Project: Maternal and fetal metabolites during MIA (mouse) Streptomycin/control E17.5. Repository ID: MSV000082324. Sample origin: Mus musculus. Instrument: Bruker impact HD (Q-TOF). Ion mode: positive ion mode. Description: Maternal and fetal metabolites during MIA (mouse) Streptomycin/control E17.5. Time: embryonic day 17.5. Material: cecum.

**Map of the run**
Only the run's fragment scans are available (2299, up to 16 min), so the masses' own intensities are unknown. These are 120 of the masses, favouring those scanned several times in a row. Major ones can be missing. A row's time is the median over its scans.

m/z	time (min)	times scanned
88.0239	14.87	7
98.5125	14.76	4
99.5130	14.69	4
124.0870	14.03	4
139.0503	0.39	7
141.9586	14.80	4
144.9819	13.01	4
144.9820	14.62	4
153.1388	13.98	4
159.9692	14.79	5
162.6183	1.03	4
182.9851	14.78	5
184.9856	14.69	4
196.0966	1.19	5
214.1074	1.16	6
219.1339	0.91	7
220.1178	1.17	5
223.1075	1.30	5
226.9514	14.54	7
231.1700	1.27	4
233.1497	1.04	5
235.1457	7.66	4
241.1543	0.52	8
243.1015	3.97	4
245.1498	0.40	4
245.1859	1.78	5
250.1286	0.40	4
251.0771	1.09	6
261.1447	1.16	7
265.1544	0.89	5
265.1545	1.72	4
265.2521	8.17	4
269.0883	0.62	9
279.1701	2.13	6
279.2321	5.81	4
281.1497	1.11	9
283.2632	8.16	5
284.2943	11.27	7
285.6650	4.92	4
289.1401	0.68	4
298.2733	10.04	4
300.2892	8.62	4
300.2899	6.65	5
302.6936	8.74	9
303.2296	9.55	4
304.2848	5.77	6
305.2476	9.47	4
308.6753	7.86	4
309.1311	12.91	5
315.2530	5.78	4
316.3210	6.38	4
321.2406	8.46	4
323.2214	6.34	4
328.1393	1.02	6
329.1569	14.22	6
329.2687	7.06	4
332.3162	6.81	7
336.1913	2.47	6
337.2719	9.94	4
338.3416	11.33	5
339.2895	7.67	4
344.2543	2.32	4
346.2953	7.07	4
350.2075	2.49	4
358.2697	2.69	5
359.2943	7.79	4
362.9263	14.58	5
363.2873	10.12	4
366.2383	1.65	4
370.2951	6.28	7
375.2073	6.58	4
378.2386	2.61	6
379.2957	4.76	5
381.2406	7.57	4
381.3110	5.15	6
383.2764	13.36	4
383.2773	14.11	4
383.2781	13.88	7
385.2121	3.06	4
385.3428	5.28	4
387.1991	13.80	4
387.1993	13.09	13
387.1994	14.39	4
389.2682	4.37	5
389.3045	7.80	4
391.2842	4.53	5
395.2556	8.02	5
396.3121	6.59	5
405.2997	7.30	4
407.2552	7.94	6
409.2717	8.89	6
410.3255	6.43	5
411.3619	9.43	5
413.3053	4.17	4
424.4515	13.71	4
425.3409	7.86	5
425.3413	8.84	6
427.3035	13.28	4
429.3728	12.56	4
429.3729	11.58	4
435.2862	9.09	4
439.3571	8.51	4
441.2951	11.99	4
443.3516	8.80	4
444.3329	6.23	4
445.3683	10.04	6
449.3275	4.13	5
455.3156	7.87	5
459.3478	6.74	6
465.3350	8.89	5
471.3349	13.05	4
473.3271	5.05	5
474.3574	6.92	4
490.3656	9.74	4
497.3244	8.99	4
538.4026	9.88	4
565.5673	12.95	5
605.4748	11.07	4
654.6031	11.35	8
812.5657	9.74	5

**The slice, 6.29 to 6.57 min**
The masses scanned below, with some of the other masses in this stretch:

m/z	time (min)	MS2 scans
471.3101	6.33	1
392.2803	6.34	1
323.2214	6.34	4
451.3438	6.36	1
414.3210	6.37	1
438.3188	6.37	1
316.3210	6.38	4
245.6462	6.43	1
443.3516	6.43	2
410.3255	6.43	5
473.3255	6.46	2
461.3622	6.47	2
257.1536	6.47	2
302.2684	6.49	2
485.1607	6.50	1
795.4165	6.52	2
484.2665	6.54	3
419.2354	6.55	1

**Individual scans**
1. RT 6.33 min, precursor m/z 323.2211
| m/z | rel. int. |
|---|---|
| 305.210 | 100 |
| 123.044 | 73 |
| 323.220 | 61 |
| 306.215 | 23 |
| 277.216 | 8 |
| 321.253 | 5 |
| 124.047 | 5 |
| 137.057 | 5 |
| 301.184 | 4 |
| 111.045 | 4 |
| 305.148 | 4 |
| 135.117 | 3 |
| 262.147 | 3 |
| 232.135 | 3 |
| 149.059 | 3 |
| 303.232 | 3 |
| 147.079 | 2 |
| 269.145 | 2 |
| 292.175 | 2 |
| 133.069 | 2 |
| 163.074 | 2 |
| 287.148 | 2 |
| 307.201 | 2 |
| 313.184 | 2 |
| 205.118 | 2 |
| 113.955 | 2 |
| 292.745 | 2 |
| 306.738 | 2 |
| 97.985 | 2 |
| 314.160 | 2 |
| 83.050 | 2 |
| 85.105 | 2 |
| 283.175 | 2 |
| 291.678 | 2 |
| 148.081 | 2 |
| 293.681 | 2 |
Ion C19H31O4+, likely [M+H]+ of C19H30O4; structure open. Estimated probability 0.93.
Candidates for C19H30O4 [M+H]+, with the chance of each: O=C(O)CCCCCCCCCCCCc1cc(O)cc(O)c1 (in silico) (0.17) | not listed (0.83)
Peaks: m/z 323.220 C19H31O4+ precursor | m/z 305.210 C19H29O3+ (H2O lost) | m/z 277.216 C18H29O2+ (CH2O2 lost) | m/z 123.044 C7H7O2+ | m/z 111.045 C6H7O2+

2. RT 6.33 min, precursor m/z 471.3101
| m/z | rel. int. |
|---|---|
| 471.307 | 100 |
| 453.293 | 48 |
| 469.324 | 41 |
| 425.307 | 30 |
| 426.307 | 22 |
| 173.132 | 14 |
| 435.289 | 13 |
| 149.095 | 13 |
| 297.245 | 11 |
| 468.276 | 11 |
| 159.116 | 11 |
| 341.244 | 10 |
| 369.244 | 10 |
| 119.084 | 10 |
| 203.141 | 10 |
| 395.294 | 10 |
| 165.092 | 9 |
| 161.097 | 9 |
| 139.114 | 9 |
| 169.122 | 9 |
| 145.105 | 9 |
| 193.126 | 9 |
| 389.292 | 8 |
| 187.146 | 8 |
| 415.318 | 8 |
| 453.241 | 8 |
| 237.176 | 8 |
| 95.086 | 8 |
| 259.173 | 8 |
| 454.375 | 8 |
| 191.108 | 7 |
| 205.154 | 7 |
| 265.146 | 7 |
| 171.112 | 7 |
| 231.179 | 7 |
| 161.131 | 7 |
Ion formula probably C29H43O5+.

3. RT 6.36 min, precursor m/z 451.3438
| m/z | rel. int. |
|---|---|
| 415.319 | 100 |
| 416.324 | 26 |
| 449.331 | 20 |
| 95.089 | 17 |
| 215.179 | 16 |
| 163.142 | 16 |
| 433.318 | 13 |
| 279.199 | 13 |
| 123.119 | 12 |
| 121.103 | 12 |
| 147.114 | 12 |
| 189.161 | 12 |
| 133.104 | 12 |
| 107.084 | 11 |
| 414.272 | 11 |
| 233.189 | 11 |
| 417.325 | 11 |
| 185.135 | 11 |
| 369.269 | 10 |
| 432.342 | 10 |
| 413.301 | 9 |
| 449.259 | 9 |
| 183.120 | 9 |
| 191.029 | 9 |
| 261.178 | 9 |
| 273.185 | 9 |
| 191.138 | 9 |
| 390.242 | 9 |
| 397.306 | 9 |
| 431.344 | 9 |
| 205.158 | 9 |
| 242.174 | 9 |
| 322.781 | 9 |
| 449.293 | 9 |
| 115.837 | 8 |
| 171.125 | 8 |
Ion formula probably C27H47O5+. Some main peaks are unassigned, so the spectrum may be mixed.

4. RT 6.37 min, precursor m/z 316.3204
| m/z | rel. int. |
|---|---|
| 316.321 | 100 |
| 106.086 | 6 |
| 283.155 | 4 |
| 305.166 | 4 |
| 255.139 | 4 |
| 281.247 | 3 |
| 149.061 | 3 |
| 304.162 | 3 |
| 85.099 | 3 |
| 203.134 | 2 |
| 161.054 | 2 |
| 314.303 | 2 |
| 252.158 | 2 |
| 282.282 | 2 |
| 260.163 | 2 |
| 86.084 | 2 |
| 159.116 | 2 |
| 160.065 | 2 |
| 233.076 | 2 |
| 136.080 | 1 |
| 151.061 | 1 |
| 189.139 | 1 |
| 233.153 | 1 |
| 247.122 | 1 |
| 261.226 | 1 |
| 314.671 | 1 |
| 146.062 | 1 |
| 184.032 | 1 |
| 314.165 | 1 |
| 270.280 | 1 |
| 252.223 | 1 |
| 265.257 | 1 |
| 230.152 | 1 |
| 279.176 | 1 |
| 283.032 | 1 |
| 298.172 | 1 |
Ion formula probably C19H42NO2+. This scan alone may not settle the call.

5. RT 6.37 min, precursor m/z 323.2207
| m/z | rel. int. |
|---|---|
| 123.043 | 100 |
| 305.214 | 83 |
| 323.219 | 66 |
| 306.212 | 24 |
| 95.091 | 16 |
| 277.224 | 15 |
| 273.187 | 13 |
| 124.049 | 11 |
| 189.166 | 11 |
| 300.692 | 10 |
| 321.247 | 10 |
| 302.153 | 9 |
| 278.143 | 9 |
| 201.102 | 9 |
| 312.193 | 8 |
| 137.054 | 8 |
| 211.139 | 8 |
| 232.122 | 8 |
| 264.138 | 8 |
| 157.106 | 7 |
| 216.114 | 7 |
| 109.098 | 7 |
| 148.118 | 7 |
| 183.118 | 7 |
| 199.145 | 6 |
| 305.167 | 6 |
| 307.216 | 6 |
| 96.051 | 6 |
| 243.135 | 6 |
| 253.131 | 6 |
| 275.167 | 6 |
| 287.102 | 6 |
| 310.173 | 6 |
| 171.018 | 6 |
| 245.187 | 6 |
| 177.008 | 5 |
Ion C19H31O4+, likely [M+H]+ of C19H30O4; structure open. This scan alone may not settle the call. Estimated probability 0.73.
Candidates for C19H30O4 [M+H]+, with the chance of each: 1-(3,5-dihydroxyphenyl)-12-hydroxytridecan-2-one, CC(O)CCCCCCCCCC(=O)Cc1cc(O)cc(O)c1 (0.08) | 13-(3,5-dihydroxyphenyl)-12-hydroxytridecan-6-one, CCCCCC(=O)CCCCCC(O)Cc1cc(O)cc(O)c1 (0.05) | not listed (0.87)
Peaks: m/z 323.219 C19H31O4+ precursor | m/z 305.214 C19H29O3+ (H2O lost) | m/z 123.043 C7H7O2+

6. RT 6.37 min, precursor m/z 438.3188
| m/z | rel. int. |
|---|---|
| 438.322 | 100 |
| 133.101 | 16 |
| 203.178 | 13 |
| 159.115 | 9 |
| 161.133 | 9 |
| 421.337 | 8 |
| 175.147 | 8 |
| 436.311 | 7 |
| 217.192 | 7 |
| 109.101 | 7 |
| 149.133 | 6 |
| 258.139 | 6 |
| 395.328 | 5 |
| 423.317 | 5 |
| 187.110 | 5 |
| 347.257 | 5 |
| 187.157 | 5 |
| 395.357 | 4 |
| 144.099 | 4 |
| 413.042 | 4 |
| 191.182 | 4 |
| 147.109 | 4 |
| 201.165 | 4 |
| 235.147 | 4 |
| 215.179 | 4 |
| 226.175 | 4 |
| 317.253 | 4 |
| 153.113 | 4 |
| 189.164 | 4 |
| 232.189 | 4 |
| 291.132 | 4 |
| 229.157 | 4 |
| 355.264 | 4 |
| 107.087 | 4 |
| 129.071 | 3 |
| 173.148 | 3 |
Ion formula probably C25H44NO5+. This scan alone may not settle the call.

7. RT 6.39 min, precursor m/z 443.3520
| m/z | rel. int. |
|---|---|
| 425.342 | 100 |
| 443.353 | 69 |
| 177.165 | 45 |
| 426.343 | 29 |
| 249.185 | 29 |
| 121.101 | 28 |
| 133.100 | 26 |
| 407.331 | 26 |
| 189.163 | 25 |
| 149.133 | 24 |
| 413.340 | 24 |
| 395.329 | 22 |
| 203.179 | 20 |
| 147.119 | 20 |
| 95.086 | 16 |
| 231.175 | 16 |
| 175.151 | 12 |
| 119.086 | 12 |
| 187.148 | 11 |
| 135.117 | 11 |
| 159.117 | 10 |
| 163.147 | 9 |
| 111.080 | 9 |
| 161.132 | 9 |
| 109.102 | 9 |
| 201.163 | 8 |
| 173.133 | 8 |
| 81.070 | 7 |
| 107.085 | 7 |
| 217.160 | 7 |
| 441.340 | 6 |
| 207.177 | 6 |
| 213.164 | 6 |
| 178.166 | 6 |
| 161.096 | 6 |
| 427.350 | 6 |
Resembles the [M+H-H2O]+ spectrum of ChenoDeoxyCholic acid (CC(CCC(=O)O)C1CCC2C3C(O)CC4CC(O)CCC4(C)C3CCC12C, m/z 375.2894); the precursor differs by +C5H8. Ion formula C29H47O3+. The scaffold is a hypothesis.
Peaks: m/z 443.353 C29H47O3+ precursor | m/z 425.342 C29H45O2+ (H2O lost) | m/z 407.331 C29H43O+ (2 H2O lost) | m/z 249.185 C16H25O2+ (C13H22O lost) | m/z 231.175 C16H23O+ | m/z 213.164 C16H21+ | m/z 203.179 C15H23+ | m/z 201.163 C15H21+ | m/z 189.163 C14H21+ | m/z 187.148 C14H19+ | m/z 177.165 C13H21+ | m/z 173.133 C13H17+ | m/z 163.147 C12H19+ | m/z 161.132 C12H17+ | m/z 159.117 C12H15+ | m/z 149.133 C11H17+ | m/z 135.117 C10H15+ | m/z 133.100 C10H13+ | m/z 121.101 C9H13+ | m/z 119.086 C9H11+ | m/z 109.102 C8H13+ | m/z 107.085 C8H11+ | m/z 95.086 C7H11+ | m/z 81.070 C6H9+

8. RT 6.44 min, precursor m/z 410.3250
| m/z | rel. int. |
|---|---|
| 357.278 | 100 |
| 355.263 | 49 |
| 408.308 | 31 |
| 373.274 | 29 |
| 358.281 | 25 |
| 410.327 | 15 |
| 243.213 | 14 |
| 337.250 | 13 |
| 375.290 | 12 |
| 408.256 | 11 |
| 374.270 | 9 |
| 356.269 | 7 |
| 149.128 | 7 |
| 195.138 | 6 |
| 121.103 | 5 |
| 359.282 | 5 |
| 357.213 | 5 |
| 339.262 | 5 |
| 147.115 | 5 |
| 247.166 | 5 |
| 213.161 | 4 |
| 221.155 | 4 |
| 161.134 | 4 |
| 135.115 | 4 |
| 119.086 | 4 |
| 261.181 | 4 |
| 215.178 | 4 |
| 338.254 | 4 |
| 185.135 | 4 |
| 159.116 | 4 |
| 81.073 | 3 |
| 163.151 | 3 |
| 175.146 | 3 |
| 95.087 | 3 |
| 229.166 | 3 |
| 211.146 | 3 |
Ion formula probably C24H44NO4+. This scan alone may not settle the call.

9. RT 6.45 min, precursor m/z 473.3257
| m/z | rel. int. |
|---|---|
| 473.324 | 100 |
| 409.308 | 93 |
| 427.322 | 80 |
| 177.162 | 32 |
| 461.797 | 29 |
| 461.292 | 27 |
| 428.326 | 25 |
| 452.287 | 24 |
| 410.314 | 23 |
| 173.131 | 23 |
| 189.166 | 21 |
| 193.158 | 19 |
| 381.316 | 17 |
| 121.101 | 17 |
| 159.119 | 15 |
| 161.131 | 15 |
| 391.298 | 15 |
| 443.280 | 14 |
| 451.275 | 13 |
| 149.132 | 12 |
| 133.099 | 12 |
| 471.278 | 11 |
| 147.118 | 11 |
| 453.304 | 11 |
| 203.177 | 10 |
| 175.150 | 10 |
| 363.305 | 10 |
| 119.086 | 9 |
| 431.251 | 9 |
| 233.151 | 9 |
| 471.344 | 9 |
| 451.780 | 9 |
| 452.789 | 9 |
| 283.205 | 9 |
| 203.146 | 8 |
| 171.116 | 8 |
Ion C29H45O5+, likely [M+H]+ of C29H44O5; structure open. This scan alone may not settle the call. Estimated probability 0.89.
Peaks: m/z 473.324 C29H45O5+ precursor | m/z 443.280 C27H39O5+ (C2H6 lost) | m/z 427.322 C28H43O3+ (CH2O2 lost) | m/z 409.308 C28H41O2+ (CH2O2 + H2O lost) | m/z 391.298 C28H39O+ | m/z 381.316 C27H41O+ (C2H4O4 lost) | m/z 363.305 C27H39+ (C2H6O5 lost) | m/z 283.205 C20H27O+ (C9H18O4 lost) | m/z 193.158 C13H21O+ | m/z 173.131 C13H17+ | m/z 171.116 C13H15+ | m/z 149.132 C11H17+ | m/z 147.118 C11H15+ | m/z 121.101 C9H13+ | m/z 119.086 C9H11+

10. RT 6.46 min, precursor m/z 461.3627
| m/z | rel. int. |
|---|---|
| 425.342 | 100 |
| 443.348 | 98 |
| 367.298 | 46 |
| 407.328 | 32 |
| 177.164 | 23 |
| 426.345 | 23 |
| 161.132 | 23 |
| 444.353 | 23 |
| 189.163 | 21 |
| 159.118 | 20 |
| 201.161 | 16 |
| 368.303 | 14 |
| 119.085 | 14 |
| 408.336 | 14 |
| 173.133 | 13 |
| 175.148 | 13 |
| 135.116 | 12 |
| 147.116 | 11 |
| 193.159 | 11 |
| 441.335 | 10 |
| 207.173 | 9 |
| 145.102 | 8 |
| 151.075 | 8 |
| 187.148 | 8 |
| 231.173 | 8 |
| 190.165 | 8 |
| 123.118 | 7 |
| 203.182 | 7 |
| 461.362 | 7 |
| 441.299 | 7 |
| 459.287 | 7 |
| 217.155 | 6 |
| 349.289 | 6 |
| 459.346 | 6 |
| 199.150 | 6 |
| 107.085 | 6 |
Ion C29H49O4+, likely [M+H]+ of C29H48O4; structure open. Estimated probability 0.83.
Peaks: m/z 461.362 C29H49O4+ precursor | m/z 425.342 C29H45O2+ (2 H2O lost) | m/z 407.328 C29H43O+ (3 H2O lost) | m/z 367.298 C26H39O+ | m/z 349.289 C26H37+ | m/z 231.173 C16H23O+ | m/z 207.173 C14H23O+ | m/z 193.159 C13H21O+ | m/z 189.163 C14H21+ | m/z 187.148 C14H19+ | m/z 177.164 C13H21+ | m/z 175.148 C13H19+ | m/z 173.133 C13H17+ | m/z 161.132 C12H17+ | m/z 151.075 C9H11O2+ | m/z 147.116 C11H15+ | m/z 145.102 C11H13+ | m/z 123.118 C9H15+ | m/z 119.085 C9H11+ | m/z 107.085 C8H11+

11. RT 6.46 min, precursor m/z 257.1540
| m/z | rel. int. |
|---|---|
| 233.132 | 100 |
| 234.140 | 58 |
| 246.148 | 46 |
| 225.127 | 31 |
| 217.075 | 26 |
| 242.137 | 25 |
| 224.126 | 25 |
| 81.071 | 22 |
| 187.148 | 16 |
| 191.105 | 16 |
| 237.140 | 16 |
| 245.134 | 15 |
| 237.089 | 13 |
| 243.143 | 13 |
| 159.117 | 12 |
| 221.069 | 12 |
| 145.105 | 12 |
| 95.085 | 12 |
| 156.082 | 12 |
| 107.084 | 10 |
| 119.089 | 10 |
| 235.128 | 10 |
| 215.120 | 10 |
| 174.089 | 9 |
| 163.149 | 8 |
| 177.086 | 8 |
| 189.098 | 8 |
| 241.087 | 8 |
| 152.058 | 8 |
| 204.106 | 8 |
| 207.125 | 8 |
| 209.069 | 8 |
Ion formula probably C17H21O2+. Some main peaks are unassigned, so the spectrum may be mixed.

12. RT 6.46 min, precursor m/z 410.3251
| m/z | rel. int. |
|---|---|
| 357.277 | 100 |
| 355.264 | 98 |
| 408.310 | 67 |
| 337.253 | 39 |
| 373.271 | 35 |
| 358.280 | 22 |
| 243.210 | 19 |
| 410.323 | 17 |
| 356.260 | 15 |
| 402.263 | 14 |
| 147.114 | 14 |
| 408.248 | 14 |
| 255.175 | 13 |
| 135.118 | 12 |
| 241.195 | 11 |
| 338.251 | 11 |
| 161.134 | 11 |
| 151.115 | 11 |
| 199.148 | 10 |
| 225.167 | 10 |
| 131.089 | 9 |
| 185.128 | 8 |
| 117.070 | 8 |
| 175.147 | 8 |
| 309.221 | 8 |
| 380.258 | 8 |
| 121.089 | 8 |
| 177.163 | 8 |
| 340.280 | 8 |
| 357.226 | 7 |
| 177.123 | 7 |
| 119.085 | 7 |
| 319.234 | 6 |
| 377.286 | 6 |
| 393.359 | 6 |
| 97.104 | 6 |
Ion formula probably C24H44NO4+. Some main peaks are unassigned, so the spectrum may be mixed.

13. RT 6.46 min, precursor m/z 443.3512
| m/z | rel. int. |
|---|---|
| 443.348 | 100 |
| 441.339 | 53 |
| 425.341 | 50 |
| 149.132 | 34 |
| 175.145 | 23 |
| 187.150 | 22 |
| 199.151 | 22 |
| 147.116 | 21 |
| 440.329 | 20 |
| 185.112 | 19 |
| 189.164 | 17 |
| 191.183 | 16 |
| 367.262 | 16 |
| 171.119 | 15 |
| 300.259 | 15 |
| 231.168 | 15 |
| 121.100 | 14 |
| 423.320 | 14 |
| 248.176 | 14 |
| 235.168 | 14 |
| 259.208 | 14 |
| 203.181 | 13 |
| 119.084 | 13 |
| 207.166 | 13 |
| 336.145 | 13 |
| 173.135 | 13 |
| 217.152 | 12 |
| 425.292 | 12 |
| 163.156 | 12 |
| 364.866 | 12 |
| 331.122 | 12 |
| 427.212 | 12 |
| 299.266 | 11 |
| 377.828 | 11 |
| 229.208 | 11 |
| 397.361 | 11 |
Elutes with scan 10, and together they fit one molecule, C29H48O4, as [M+H]+ there and [M+H-H2O]+ here. So this ion is probably C29H47O3+.

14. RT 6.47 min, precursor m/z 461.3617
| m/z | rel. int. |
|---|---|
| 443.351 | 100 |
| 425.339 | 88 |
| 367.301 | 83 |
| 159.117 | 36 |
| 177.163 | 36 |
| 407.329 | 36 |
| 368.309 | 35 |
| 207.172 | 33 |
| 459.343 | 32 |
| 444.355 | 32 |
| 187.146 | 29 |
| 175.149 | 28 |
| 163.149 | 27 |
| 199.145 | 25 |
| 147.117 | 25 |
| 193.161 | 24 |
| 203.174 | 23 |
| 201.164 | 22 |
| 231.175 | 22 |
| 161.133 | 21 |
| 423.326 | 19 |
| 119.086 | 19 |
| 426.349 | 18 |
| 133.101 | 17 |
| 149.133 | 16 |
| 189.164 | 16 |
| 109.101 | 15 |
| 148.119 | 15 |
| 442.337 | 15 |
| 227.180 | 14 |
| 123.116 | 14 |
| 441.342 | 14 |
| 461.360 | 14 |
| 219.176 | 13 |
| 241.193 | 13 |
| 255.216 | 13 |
Ion C29H49O4+, likely [M+H]+ of C29H48O4; structure open. Estimated probability 0.81.
Peaks: m/z 461.360 C29H49O4+ precursor | m/z 443.351 C29H47O3+ (H2O lost) | m/z 425.339 C29H45O2+ (2 H2O lost) | m/z 407.329 C29H43O+ (3 H2O lost) | m/z 367.301 C26H39O+ | m/z 231.175 C16H23O+ | m/z 227.180 C17H23+ | m/z 219.176 C15H23O+ | m/z 201.164 C15H21+ | m/z 189.164 C14H21+ | m/z 177.163 C13H21+ | m/z 175.149 C13H19+ | m/z 163.149 C12H19+ | m/z 161.133 C12H17+ | m/z 159.117 C12H15+ | m/z 149.133 C11H17+ | m/z 147.117 C11H15+ | m/z 133.101 C10H13+ | m/z 123.116 C9H15+ | m/z 119.086 C9H11+ | m/z 109.101 C8H13+

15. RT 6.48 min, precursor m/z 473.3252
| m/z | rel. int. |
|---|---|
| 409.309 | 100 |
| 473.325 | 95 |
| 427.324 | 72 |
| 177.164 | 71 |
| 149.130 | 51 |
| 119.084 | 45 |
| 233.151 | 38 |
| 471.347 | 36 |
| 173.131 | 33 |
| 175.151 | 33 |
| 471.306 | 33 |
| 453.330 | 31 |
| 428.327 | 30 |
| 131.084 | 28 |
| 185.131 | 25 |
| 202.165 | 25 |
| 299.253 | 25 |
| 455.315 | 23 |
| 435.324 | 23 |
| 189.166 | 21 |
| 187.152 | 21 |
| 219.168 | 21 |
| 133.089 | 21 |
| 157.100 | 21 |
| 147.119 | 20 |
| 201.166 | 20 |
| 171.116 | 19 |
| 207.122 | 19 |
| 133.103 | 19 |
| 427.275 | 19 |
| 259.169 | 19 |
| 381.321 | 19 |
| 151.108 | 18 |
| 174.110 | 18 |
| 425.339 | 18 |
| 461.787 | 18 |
Ion formula probably C29H45O5+.

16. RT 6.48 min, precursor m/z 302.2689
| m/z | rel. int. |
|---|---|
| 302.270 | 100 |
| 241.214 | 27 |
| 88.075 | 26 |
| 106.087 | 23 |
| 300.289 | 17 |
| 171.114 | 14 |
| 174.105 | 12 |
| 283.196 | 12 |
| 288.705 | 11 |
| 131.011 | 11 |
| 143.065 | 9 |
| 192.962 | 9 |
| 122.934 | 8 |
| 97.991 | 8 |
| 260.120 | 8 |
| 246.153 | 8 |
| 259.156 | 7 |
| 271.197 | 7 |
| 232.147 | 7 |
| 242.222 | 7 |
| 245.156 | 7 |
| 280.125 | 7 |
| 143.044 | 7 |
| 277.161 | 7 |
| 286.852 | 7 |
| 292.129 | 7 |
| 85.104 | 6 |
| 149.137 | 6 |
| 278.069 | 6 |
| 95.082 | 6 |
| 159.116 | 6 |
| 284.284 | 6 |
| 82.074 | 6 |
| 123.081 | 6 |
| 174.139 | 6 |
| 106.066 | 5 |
Ion formula probably C17H36NO3+.

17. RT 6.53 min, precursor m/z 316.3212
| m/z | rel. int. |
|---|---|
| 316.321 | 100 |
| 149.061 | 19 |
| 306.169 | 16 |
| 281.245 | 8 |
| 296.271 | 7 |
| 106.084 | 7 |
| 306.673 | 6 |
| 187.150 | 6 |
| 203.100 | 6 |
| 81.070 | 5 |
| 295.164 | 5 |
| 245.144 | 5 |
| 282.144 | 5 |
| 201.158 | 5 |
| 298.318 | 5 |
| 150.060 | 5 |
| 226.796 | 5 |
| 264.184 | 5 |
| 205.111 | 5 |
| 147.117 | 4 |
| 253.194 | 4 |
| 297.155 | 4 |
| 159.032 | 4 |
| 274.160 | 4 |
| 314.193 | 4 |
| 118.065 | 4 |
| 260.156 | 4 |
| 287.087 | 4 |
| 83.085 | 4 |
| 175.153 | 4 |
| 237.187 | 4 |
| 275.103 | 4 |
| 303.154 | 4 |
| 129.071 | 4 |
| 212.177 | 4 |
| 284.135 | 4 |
Ion formula probably C19H42NO2+.

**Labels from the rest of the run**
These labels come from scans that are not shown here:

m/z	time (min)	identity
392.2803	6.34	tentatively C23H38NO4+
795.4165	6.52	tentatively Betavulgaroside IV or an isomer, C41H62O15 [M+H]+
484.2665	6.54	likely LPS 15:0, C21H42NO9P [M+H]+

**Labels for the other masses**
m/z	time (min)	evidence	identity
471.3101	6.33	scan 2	tentatively C29H43O5+
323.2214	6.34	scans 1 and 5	probably C19H30O4 [M+H]+
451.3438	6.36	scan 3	tentatively C27H47O5+ (the spectrum may be mixed)
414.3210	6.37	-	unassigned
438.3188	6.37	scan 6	tentatively C25H44NO5+
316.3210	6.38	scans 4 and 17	tentatively C19H42NO2+
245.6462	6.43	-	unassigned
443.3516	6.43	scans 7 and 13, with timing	probably [M+H-H2O]+ of the molecule that gives 461.3622 (C29H48O4)
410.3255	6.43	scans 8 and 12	tentatively C24H44NO4+
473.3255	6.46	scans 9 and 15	probably C29H44O5 [M+H]+
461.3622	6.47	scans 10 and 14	probably C29H48O4 [M+H]+
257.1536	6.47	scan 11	tentatively C17H21O2+ (the spectrum may be mixed)
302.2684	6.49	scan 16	tentatively C17H36NO3+
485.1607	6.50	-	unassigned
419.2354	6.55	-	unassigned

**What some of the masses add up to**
- At 6.47 min, 2 masses probably come from one molecule, C29H48O4: 461.3622 [M+H]+ and 443.3516 [M+H-H2O]+.